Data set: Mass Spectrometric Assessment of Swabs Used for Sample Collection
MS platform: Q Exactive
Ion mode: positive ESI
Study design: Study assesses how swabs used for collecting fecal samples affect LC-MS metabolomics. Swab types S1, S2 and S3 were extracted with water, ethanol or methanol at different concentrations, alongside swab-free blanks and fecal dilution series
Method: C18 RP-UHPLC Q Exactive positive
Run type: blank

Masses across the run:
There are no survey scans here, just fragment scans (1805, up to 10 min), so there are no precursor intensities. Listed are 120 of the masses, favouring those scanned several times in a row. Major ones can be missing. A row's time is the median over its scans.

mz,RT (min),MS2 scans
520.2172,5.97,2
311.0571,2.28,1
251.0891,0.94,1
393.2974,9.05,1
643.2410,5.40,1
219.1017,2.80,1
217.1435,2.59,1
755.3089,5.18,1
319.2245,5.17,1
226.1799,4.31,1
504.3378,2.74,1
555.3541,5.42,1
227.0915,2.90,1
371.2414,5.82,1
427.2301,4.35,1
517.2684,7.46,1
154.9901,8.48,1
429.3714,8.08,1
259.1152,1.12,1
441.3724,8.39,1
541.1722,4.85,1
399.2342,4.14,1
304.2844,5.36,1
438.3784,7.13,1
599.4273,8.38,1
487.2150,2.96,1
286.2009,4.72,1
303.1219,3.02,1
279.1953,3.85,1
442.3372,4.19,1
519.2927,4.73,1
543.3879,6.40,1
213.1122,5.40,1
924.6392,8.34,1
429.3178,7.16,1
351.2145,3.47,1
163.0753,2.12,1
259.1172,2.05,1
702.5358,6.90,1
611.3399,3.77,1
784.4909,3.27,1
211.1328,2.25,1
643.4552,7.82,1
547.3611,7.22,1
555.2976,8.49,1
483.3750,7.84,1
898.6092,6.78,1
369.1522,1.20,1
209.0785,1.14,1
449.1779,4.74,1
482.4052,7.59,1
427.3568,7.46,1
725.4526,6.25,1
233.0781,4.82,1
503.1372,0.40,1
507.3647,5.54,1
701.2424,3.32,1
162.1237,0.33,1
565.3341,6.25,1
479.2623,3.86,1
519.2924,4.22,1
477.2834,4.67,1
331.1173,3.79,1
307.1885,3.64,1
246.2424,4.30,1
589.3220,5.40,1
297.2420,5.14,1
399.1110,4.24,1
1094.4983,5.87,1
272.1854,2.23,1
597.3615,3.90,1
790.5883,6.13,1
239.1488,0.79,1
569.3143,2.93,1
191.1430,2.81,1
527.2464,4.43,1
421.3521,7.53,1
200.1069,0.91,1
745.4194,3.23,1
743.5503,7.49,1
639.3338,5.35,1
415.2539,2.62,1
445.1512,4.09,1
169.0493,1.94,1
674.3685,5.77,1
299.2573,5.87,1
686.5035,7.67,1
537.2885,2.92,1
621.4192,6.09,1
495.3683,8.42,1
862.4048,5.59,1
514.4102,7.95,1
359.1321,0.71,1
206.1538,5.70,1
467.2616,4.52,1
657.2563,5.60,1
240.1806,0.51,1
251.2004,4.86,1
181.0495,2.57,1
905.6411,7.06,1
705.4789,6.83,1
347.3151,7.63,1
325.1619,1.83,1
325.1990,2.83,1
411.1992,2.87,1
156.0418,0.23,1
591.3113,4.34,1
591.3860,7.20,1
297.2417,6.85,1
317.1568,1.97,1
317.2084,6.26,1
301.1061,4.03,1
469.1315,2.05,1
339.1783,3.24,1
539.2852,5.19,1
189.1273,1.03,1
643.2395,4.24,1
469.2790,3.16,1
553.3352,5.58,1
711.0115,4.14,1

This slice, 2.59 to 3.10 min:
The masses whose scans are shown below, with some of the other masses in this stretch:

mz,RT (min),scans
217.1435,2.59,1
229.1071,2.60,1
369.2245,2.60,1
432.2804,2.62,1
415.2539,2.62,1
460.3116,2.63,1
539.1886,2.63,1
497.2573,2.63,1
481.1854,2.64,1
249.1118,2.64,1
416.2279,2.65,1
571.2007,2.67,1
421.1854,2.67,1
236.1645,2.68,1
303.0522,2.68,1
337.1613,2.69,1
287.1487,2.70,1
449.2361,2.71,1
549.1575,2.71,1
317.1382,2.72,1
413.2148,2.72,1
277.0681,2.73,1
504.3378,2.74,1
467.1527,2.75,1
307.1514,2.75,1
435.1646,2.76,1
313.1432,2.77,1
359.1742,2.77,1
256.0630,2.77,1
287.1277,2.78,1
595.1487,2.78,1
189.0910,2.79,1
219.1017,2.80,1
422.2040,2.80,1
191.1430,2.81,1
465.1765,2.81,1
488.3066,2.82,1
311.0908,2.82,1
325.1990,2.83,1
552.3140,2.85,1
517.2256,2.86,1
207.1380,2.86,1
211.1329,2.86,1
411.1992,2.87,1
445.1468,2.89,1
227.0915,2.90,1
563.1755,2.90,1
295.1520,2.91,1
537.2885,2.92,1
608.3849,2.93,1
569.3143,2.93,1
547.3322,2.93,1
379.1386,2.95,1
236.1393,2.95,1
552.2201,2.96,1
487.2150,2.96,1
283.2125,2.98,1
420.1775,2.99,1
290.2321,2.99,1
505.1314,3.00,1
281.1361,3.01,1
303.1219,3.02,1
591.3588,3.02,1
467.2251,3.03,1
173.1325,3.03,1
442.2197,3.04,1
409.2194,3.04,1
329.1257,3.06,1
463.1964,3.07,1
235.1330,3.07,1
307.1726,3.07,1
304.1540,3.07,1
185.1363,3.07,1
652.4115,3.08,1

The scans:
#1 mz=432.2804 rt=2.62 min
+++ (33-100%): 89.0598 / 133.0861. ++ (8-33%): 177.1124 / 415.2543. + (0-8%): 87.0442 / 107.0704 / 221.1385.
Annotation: Likely Nonaethylene glycol, OCCOCCOCCOCCOCCOCCOCCOCCOCCO (C18H38O10, [M+NH4]+). Confidence 0.88. Likely class: Organooxygen compounds.
Possible structures for C18H38O10 [M+NH4]+ (probability):
- Nonaethylene glycol, OCCOCCOCCOCCOCCOCCOCCOCCOCCO 88%
- not listed 12%
Annotated peaks:
- 87.0442 = C4H7O2+
- 89.0598 = C4H9O2+
- 133.0861 = C6H13O3+
- 177.1124 = C8H17O4+
- 415.2543 = C18H39O10+ loss of NH3

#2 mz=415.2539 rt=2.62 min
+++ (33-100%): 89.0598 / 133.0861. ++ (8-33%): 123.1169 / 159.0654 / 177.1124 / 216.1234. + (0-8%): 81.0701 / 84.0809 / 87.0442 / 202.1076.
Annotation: Appears at about the same time as scan 1, and the two masses fit one molecule, C18H38O10, as [M+NH4]+ there and [M+H]+ here. Likely Nonaethylene glycol, OCCOCCOCCOCCOCCOCCOCCOCCOCCO (C18H38O10, [M+H]+). Confidence 0.86. Likely class: Organooxygen compounds.
Possible structures for C18H38O10 [M+H]+ (probability):
- Nonaethylene glycol, OCCOCCOCCOCCOCCOCCOCCOCCOCCO 86%
- not listed 14%
Annotated peaks:
- 87.0442 = C4H7O2+
- 89.0598 = C4H9O2+
- 123.1169 = C9H15+
- 133.0861 = C6H13O3+
- 159.0654 = C7H11O4+
- 177.1124 = C8H17O4+

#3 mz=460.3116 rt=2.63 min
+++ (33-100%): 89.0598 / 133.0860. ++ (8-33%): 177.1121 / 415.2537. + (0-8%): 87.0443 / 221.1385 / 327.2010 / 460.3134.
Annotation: Tentatively PEG-10EO, CCOCCOCCOCCOCCOCCOCCOCCOCCOCCO (C20H42O10, [M+NH4]+). Confidence 0.55. Likely class: Organooxygen compounds.
Possible structures for C20H42O10 [M+NH4]+ (probability):
- PEG-10EO, CCOCCOCCOCCOCCOCCOCCOCCOCCOCCO 55%
- not listed 45%
Annotated peaks:
- 87.0443 = C4H7O2+
- 89.0598 = C4H9O2+
- 133.0860 = C6H13O3+
- 177.1121 = C8H17O4+
- 221.1385 = C10H21O5+
- 415.2537 = C18H39O10+ loss of C2H7N
- 460.3134 = C20H46NO10+ (precursor)

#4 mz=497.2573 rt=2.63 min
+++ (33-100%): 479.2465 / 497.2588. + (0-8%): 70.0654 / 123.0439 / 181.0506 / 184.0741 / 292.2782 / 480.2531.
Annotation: Tentatively OCCOCCOCCOCCOCCOOCCOCCOCCOCCOCCO or a related isomer (C20H42O12, [M+Na]+). Another ion of the same compound would help confirm this. Confidence 0.51.
Annotated peaks:
- 181.0506 = C9H9O4+
- 479.2465 = C20H40NaO11+ loss of H2O
- 497.2588 = C20H42NaO12+ (precursor)

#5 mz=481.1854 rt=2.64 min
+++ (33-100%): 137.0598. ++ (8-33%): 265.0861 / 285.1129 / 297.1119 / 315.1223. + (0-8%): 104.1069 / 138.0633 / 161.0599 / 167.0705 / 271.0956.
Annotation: Best ion formula, uncertain: C27H29O8+. Confidence 0.86.
Annotated peaks:
- 137.0598 = C8H9O2+
- 265.0861 = C17H13O3+
- 285.1129 = C17H17O4+
- 297.1119 = C18H17O4+
- 315.1223 = C18H19O5+

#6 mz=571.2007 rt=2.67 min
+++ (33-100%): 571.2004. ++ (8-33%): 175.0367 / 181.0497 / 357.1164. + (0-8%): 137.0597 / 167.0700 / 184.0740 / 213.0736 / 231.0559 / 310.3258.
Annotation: Unassigned.

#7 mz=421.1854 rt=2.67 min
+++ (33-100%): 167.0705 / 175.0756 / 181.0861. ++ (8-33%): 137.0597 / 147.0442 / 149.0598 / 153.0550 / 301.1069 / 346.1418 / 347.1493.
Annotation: C22H29O8+; most likely C22H28O8 as [M+H]+. No structure assigned. Confidence 0.84.
Annotated peaks:
- 137.0597 = C8H9O2+
- 147.0442 = C9H7O2+
- 149.0598 = C9H9O2+
- 153.0550 = C8H9O3+
- 167.0705 = C9H11O3+
- 175.0756 = C11H11O2+
- 181.0861 = C10H13O3+
- 301.1069 = C17H17O5+
- 346.1418 = C19H22O6+•
- 347.1493 = C19H23O6+ loss of C3H6O2

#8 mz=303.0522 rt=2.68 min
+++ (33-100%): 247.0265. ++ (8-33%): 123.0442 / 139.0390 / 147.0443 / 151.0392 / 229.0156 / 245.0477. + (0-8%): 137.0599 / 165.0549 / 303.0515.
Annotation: Fragments with one fitting formula: 139.0390 C7H7O3+, 123.0442 C7H7O2+. Formula candidates: C12H15O7S+, score 0.27.

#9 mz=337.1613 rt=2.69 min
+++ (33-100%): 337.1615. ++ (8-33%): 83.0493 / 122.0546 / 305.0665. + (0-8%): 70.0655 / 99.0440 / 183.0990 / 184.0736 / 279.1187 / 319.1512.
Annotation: Mass differences fit H2O to 319.1512. Fragments with one fitting formula: 83.0493 C5H7O+, 70.0655 C4H8N+. Possible markers: 70.0655 (proline immonium).

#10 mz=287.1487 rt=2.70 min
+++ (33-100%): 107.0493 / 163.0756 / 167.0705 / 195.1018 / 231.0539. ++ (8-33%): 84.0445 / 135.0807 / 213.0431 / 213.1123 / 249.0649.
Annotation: Tentatively COc1cc(CCCO)cc(OC)c1OC(CO)CO (C14H22O6, [M+H]+). Confidence 0.63.
Possible structures for C14H22O6 [M+H]+ (probability):
- COc1cc(CCCO)cc(OC)c1OC(CO)CO 63%
- not listed 37%
Annotated peaks:
- 107.0493 = C7H7O+
- 135.0807 = C9H11O+
- 167.0705 = C9H11O3+
- 195.1018 = C11H15O3+ loss of C3H8O3
- 213.1123 = C11H17O4+ loss of C3H6O2

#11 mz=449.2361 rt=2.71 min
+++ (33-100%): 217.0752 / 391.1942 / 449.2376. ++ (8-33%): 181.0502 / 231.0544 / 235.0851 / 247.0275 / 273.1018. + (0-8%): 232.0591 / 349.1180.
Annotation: Best ion formula, uncertain: C19H38NaO10+. Another ion of the same compound would help confirm this.

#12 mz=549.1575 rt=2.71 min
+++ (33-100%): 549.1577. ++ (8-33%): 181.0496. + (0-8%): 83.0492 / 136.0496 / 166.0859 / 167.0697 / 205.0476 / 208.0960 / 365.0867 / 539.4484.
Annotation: Best ion formula, uncertain: C24H30NaO13+. This scan alone may not settle the call. Confidence 0.71.
Annotated peaks:
- 83.0492 = C5H7O+
- 167.0697 = C9H11O3+
- 181.0496 = C9H9O4+
- 205.0476 = C9H10NaO4+
- 365.0867 = C17H17O9+
- 549.1577 = C24H30NaO13+ (precursor)

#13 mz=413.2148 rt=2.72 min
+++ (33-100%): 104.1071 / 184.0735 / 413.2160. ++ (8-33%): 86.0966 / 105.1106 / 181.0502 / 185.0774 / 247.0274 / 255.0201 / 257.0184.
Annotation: Fragments with one fitting formula: 104.1071 C5H14NO+, 86.0966 C5H12N+. Possible markers: 104.1071 (choline).

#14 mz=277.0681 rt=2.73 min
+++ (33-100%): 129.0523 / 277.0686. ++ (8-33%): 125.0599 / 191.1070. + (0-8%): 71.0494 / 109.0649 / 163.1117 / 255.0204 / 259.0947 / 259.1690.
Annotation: C12H14NaO6+; most likely C12H14O6 as [M+Na]+. No structure assigned. Confidence 0.97.
Annotated peaks:
- 71.0494 = C4H7O+
- 109.0649 = C7H9O+
- 125.0599 = C7H9O2+
- 129.0523 = C4H10NaO3+
- 277.0686 = C12H14NaO6+ (precursor)

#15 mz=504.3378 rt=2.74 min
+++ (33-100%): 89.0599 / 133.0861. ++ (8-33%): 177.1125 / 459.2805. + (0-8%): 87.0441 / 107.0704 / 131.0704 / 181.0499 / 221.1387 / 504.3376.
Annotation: Tentatively CCOCCOCCOCCOCCOCCOCCOCCOCCOCCOCCO (C22H46O11, [M+NH4]+). Confidence 0.64. Likely class: Organooxygen compounds.
Possible structures for C22H46O11 [M+NH4]+ (probability):
- CCOCCOCCOCCOCCOCCOCCOCCOCCOCCOCCO 64%
- OCCOCCOCCOCCOCCCCOCCOCCOCCOCCOCCO 3%
- not listed 33%
Annotated peaks:
- 87.0441 = C4H7O2+
- 89.0599 = C4H9O2+
- 133.0861 = C6H13O3+
- 177.1125 = C8H17O4+
- 459.2805 = C20H43O11+ loss of C2H7N
- 504.3376 = C22H50NO11+ (precursor)

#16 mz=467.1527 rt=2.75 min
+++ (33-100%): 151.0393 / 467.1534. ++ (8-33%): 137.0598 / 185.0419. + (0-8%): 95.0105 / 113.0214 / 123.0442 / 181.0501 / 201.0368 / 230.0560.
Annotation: Best ion formula, uncertain: C20H28NaO11+. This scan alone may not settle the call. Confidence 0.79.
Annotated peaks:
- 95.0105 = C3H4NaO2+
- 113.0214 = C3H6NaO3+
- 123.0442 = C7H7O2+
- 137.0598 = C8H9O2+
- 151.0393 = C8H7O3+
- 181.0501 = C9H9O4+
- 185.0419 = C6H10NaO5+
- 201.0368 = C6H10NaO6+
- 230.0560 = C11H11NaO4+•
- 467.1534 = C20H28NaO11+ (precursor)

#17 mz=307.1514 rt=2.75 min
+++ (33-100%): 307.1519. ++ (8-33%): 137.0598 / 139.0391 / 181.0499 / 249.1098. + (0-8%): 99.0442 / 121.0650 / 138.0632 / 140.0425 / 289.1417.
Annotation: Mass differences fit H2O to 289.1417. Fragments with one fitting formula: 139.0391 C7H7O3+, 121.0650 C8H9O+, 99.0442 C5H7O2+.

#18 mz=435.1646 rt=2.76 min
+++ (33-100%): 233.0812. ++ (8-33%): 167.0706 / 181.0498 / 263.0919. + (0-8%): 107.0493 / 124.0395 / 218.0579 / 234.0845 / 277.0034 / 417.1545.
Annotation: Tentatively Ciwujiatone, COc1cc(C(=O)C2COC(c3cc(OC)c(O)c(OC)c3)C2CO)cc(OC)c1O (C22H26O9, [M+H]+). Confidence 0.66. Likely class: Furanoid lignans.
Possible structures for C22H26O9 [M+H]+ (probability):
- Ciwujiatone, COc1cc(C(=O)C2COC(c3cc(OC)c(O)c(OC)c3)C2CO)cc(OC)c1O 66%
- not listed 34%
Annotated peaks:
- 107.0493 = C7H7O+
- 167.0706 = C9H11O3+
- 181.0498 = C9H9O4+
- 233.0812 = C13H13O4+
- 263.0919 = C14H15O5+
- 417.1545 = C22H25O8+ loss of H2O

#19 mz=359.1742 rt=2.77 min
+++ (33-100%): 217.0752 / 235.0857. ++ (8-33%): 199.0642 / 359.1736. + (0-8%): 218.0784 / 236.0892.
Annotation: Likely metal adduct ion. Confidence 0.77.

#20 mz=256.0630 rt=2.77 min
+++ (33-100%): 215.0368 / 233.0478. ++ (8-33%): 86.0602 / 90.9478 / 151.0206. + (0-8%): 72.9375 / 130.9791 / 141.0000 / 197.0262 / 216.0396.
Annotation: Probably not a sample metabolite as such: iron adduct ion, FeC10H18NO3+. Confidence 0.79.

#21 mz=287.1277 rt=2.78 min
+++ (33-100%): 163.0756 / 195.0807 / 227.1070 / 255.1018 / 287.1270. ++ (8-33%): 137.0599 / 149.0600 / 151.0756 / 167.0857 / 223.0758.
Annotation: C17H19O4+; most likely C17H18O4 as [M+H]+. No structure assigned. Confidence 0.98. Likely class: Stilbenes.
Annotated peaks:
- 137.0599 = C8H9O2+
- 149.0600 = C9H9O2+
- 151.0756 = C9H11O2+
- 163.0756 = C10H11O2+
- 167.0857 = C13H11+
- 195.0807 = C14H11O+ loss of C3H8O3
- 223.0758 = C15H11O2+
- 227.1070 = C15H15O2+ loss of C2H4O2
- 255.1018 = C16H15O3+ loss of CH4O
- 287.1270 = C17H19O4+ (precursor)

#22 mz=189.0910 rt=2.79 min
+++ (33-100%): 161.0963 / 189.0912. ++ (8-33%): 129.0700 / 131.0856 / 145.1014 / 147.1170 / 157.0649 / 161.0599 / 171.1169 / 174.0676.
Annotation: Composition C12H13O2+; not identified further. Confidence 1.00.
Annotated peaks:
- 129.0700 = C10H9+ loss of C2H4O2
- 131.0856 = C10H11+ loss of C2H2O2
- 145.1014 = C11H13+ loss of CO2
- 157.0649 = C11H9O+ loss of CH4O
- 161.0599 = C10H9O2+ loss of C2H4
- 161.0963 = C11H13O+ loss of CO
- 174.0676 = C11H10O2+•
- 189.0912 = C12H13O2+ (precursor)

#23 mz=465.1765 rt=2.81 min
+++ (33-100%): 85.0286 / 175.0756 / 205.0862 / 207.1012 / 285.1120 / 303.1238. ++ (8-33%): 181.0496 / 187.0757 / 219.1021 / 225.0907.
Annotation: Best ion formula, uncertain: C23H29O10+. Confidence 0.74.
Annotated peaks:
- 85.0286 = C4H5O2+
- 175.0756 = C11H11O2+
- 181.0496 = C9H9O4+
- 187.0757 = C12H11O2+
- 205.0862 = C12H13O3+
- 207.1012 = C12H15O3+
- 219.1021 = C13H15O3+
- 225.0907 = C15H13O2+
- 285.1120 = C17H17O4+
- 303.1238 = C17H19O5+

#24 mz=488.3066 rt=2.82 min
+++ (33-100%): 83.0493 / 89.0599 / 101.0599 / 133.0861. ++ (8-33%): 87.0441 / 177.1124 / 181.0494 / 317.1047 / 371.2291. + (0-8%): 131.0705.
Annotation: C21H46NO11+; most likely C21H42O11 as [M+NH4]+. No structure assigned. Confidence 0.97.
Annotated peaks:
- 83.0493 = C5H7O+
- 87.0441 = C4H7O2+
- 89.0599 = C4H9O2+
- 101.0599 = C5H9O2+
- 133.0861 = C6H13O3+
- 177.1124 = C8H17O4+
- 181.0494 = C9H9O4+
- 371.2291 = C16H35O9+

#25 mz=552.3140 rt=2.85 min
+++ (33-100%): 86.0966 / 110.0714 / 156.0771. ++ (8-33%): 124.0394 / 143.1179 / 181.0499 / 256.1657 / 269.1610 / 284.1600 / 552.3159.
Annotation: Composition C25H42N7O7+; not identified further. Confidence 0.99. Likely class: Polypeptides.
Annotated peaks:
- 86.0966 = C5H12N+
- 110.0714 = C5H8N3+
- 124.0394 = C6H6NO2+
- 143.1179 = C7H15N2O+
- 156.0771 = C6H10N3O2+
- 181.0499 = C9H9O4+
- 256.1657 = C12H22N3O3+
- 284.1600 = C13H22N3O4+
- 552.3159 = C25H42N7O7+ (precursor)

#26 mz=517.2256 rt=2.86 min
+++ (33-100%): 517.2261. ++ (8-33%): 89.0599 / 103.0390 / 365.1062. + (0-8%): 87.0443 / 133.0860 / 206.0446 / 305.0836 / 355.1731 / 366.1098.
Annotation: C22H38NaO12+; most likely C22H38O12 as [M+Na]+. No structure assigned. Confidence 0.99.
Annotated peaks:
- 87.0443 = C4H7O2+
- 89.0599 = C4H9O2+
- 103.0390 = C4H7O3+
- 133.0860 = C6H13O3+
- 305.0836 = C10H18NaO9+
- 355.1731 = C16H28NaO7+
- 517.2261 = C22H38NaO12+ (precursor)

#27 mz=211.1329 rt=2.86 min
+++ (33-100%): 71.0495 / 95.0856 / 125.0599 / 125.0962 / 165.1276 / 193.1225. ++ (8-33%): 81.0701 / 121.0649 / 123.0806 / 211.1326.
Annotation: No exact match. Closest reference: 5-(6-Methyl-6-hydroxyheptyl)furan-2(5H)-one, CC(C)(O)CCCCCC1C=CC(=O)O1 ([M+H-H2O]+ 195.1380), shifted by +15.9949 (+O). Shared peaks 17, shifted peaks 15. That gives C12H19O3+. The scaffold is a hypothesis.
Annotated peaks:
- 71.0495 = C4H7O+
- 81.0701 = C6H9+
- 95.0856 = C7H11+
- 121.0649 = C8H9O+ loss of C4H10O2
- 125.0599 = C7H9O2+ loss of C5H10O
- 165.1276 = C11H17O+ loss of CH2O2
- 193.1225 = C12H17O2+ loss of H2O
- 211.1326 = C12H19O3+ (precursor)

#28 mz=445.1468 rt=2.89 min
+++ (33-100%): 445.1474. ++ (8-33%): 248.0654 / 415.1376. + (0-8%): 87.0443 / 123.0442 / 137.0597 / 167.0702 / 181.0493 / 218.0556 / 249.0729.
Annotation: C21H26NaO9+; most likely C21H26O9 as [M+Na]+. No structure assigned. Confidence 0.91.
Possible structures for C21H26O9 [M+Na]+ (probability):
- COc1cc(C(O)C(CO)Oc2c(OC)cc(C(=O)CCO)cc2OC)ccc1O 51%
- not listed 49%
Annotated peaks:
- 87.0443 = C4H7O2+
- 123.0442 = C7H7O2+
- 137.0597 = C8H9O2+
- 167.0702 = C9H11O3+
- 181.0493 = C9H9O4+
- 218.0556 = C10H11NaO4+•
- 248.0654 = C11H13NaO5+•
- 249.0729 = C11H14NaO5+
- 415.1376 = C20H24NaO8+ loss of CH2O
- 445.1474 = C21H26NaO9+ (precursor)

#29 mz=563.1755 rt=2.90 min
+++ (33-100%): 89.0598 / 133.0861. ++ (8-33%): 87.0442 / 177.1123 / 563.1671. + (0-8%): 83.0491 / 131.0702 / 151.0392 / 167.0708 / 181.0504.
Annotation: Level 4: C27H31O13+.
Annotated peaks:
- 87.0442 = C4H7O2+
- 89.0598 = C4H9O2+
- 133.0861 = C6H13O3+
- 177.1123 = C8H17O4+
- 181.0504 = C9H9O4+

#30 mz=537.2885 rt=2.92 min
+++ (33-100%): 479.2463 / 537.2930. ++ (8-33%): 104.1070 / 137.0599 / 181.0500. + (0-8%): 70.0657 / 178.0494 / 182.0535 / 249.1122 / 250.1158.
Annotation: Fragments with one fitting formula: 104.1070 C5H14NO+, 70.0657 C4H8N+. Possible markers: 104.1070 (choline).

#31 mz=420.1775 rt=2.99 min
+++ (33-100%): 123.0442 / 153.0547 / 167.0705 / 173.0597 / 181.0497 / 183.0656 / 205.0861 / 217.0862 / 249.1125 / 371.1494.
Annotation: Tentative: Lyoniresinol (C22H28O8, [M]+), c1c(C2c3c(cc(OC)c(O)c3OC)CC(CO)C2CO)cc(OC)c(O)c1OC, or a close isomer. (Lignans, neolignans and related compounds > Aryltetralin lignans).
Annotated peaks:
- 123.0442 = C7H7O2+
- 153.0547 = C8H9O3+
- 167.0705 = C9H11O3+
- 173.0597 = C11H9O2+
- 183.0656 = C9H11O4+
- 205.0861 = C12H13O3+
- 217.0862 = C13H13O3+
- 249.1125 = C14H17O4+
- 371.1494 = C21H23O6+

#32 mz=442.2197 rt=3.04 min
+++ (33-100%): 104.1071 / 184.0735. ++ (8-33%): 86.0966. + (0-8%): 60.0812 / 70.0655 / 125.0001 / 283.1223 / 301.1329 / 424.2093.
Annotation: C18H37NO9P+; most likely C18H36NO9P as [M+H]+. No structure assigned. Confidence 0.90. Likely class: Glycerophospholipids.
Annotated peaks:
- 70.0655 = C4H8N+
- 86.0966 = C5H12N+
- 104.1071 = C5H14NO+
- 125.0001 = C2H6O4P+
- 184.0735 = C5H15NO4P+
- 424.2093 = C18H35NO8P+ loss of H2O

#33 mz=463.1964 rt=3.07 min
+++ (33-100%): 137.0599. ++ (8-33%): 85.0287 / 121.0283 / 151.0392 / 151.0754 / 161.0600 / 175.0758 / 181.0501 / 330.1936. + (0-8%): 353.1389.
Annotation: Best ion formula, uncertain: C24H31O9+. Confidence 0.76.
Annotated peaks:
- 85.0287 = C4H5O2+
- 121.0283 = C7H5O2+
- 137.0599 = C8H9O2+
- 151.0392 = C8H7O3+
- 151.0754 = C9H11O2+
- 161.0600 = C10H9O2+
- 175.0758 = C11H11O2+
- 181.0501 = C9H9O4+
- 353.1389 = C21H21O5+

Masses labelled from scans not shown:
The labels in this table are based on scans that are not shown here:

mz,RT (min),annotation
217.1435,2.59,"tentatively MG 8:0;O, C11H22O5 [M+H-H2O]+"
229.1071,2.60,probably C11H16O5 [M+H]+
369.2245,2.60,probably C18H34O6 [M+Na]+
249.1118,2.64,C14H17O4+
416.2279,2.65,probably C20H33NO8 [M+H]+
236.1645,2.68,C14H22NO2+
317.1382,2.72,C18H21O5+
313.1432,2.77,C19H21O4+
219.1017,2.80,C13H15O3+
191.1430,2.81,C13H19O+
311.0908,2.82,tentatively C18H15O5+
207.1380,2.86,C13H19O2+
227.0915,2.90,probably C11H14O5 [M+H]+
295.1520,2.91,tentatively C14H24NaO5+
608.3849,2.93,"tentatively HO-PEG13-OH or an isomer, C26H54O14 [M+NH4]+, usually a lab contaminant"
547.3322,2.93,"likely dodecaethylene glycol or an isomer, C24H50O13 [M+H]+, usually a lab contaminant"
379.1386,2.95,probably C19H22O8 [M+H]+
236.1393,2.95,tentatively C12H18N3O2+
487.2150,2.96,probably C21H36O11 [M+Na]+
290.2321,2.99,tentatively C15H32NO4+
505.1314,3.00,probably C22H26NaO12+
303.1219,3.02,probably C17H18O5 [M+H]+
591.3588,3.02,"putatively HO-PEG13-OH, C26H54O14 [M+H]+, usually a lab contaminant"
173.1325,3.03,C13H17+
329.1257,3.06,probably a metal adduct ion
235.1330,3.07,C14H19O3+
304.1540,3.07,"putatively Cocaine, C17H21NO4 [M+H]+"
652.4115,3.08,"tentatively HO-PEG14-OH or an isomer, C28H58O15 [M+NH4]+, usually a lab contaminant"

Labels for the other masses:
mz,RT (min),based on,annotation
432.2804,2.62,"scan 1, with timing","probably [M+NH4]+ of the molecule that gives 415.2539 (likely Nonaethylene glycol), usually a lab contaminant"
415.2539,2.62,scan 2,"likely Nonaethylene glycol, C18H38O10 [M+H]+, usually a lab contaminant"
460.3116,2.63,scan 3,"tentatively PEG-10EO, C20H42O10 [M+NH4]+, usually a lab contaminant"
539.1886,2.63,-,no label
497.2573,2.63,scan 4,"tentatively OCCOCCOCCOCCOCCOOCCOCCOCCOCCOCCO or an isomer, C20H42O12 [M+Na]+, usually a lab contaminant"
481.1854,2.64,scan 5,tentatively C27H29O8+
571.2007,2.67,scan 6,no label
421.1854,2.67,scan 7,probably C22H28O8 [M+H]+
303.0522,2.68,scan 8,no label
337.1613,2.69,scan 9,no label
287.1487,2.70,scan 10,"tentatively COc1cc(CCCO)cc(OC)c1OC(CO)CO, C14H22O6 [M+H]+"
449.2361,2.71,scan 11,tentatively C19H38NaO10+
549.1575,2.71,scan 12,tentatively C24H30NaO13+
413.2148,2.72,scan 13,no label
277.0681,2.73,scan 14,probably C12H14O6 [M+Na]+
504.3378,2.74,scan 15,"tentatively CCOCCOCCOCCOCCOCCOCCOCCOCCOCCOCCO, C22H46O11 [M+NH4]+, usually a lab contaminant"
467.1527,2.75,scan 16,tentatively C20H28NaO11+
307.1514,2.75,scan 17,no label
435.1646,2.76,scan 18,"tentatively Ciwujiatone, C22H26O9 [M+H]+"
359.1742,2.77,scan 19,probably a metal adduct ion
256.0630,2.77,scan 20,probably an iron adduct ion
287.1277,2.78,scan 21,probably C17H18O4 [M+H]+
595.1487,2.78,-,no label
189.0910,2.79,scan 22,C12H13O2+
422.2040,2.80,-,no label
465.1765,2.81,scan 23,tentatively C23H29O10+
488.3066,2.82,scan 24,probably C21H42O11 [M+NH4]+
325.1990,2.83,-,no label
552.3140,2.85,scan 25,C25H42N7O7+
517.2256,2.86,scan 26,probably C22H38O12 [M+Na]+
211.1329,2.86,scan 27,C12H19O3+
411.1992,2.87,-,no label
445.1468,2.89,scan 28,probably C21H26O9 [M+Na]+
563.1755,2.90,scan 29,C27H31O13+
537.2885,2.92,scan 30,no label
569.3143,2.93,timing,"probably [M+Na]+ of the molecule that gives 547.3322 (likely dodecaethylene glycol or an isomer), usually a lab contaminant"
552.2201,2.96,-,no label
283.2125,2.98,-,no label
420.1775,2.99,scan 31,"tentatively Lyoniresinol or an isomer, C22H28O8 [M]+"
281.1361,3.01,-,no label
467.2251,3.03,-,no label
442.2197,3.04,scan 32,probably C18H36NO9P [M+H]+
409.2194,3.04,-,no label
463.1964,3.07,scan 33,tentatively C24H31O9+
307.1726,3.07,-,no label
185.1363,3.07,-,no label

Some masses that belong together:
- At 2.62 min, 2 masses probably come from one molecule, likely Nonaethylene glycol (C18H38O10), usually a lab contaminant: 415.2539 [M+H]+ and 432.2804 [M+NH4]+.
- At 2.93 min, 2 masses probably come from one molecule, likely dodecaethylene glycol or an isomer (C24H50O13), usually a lab contaminant: 547.3322 [M+H]+ and 569.3143 [M+Na]+.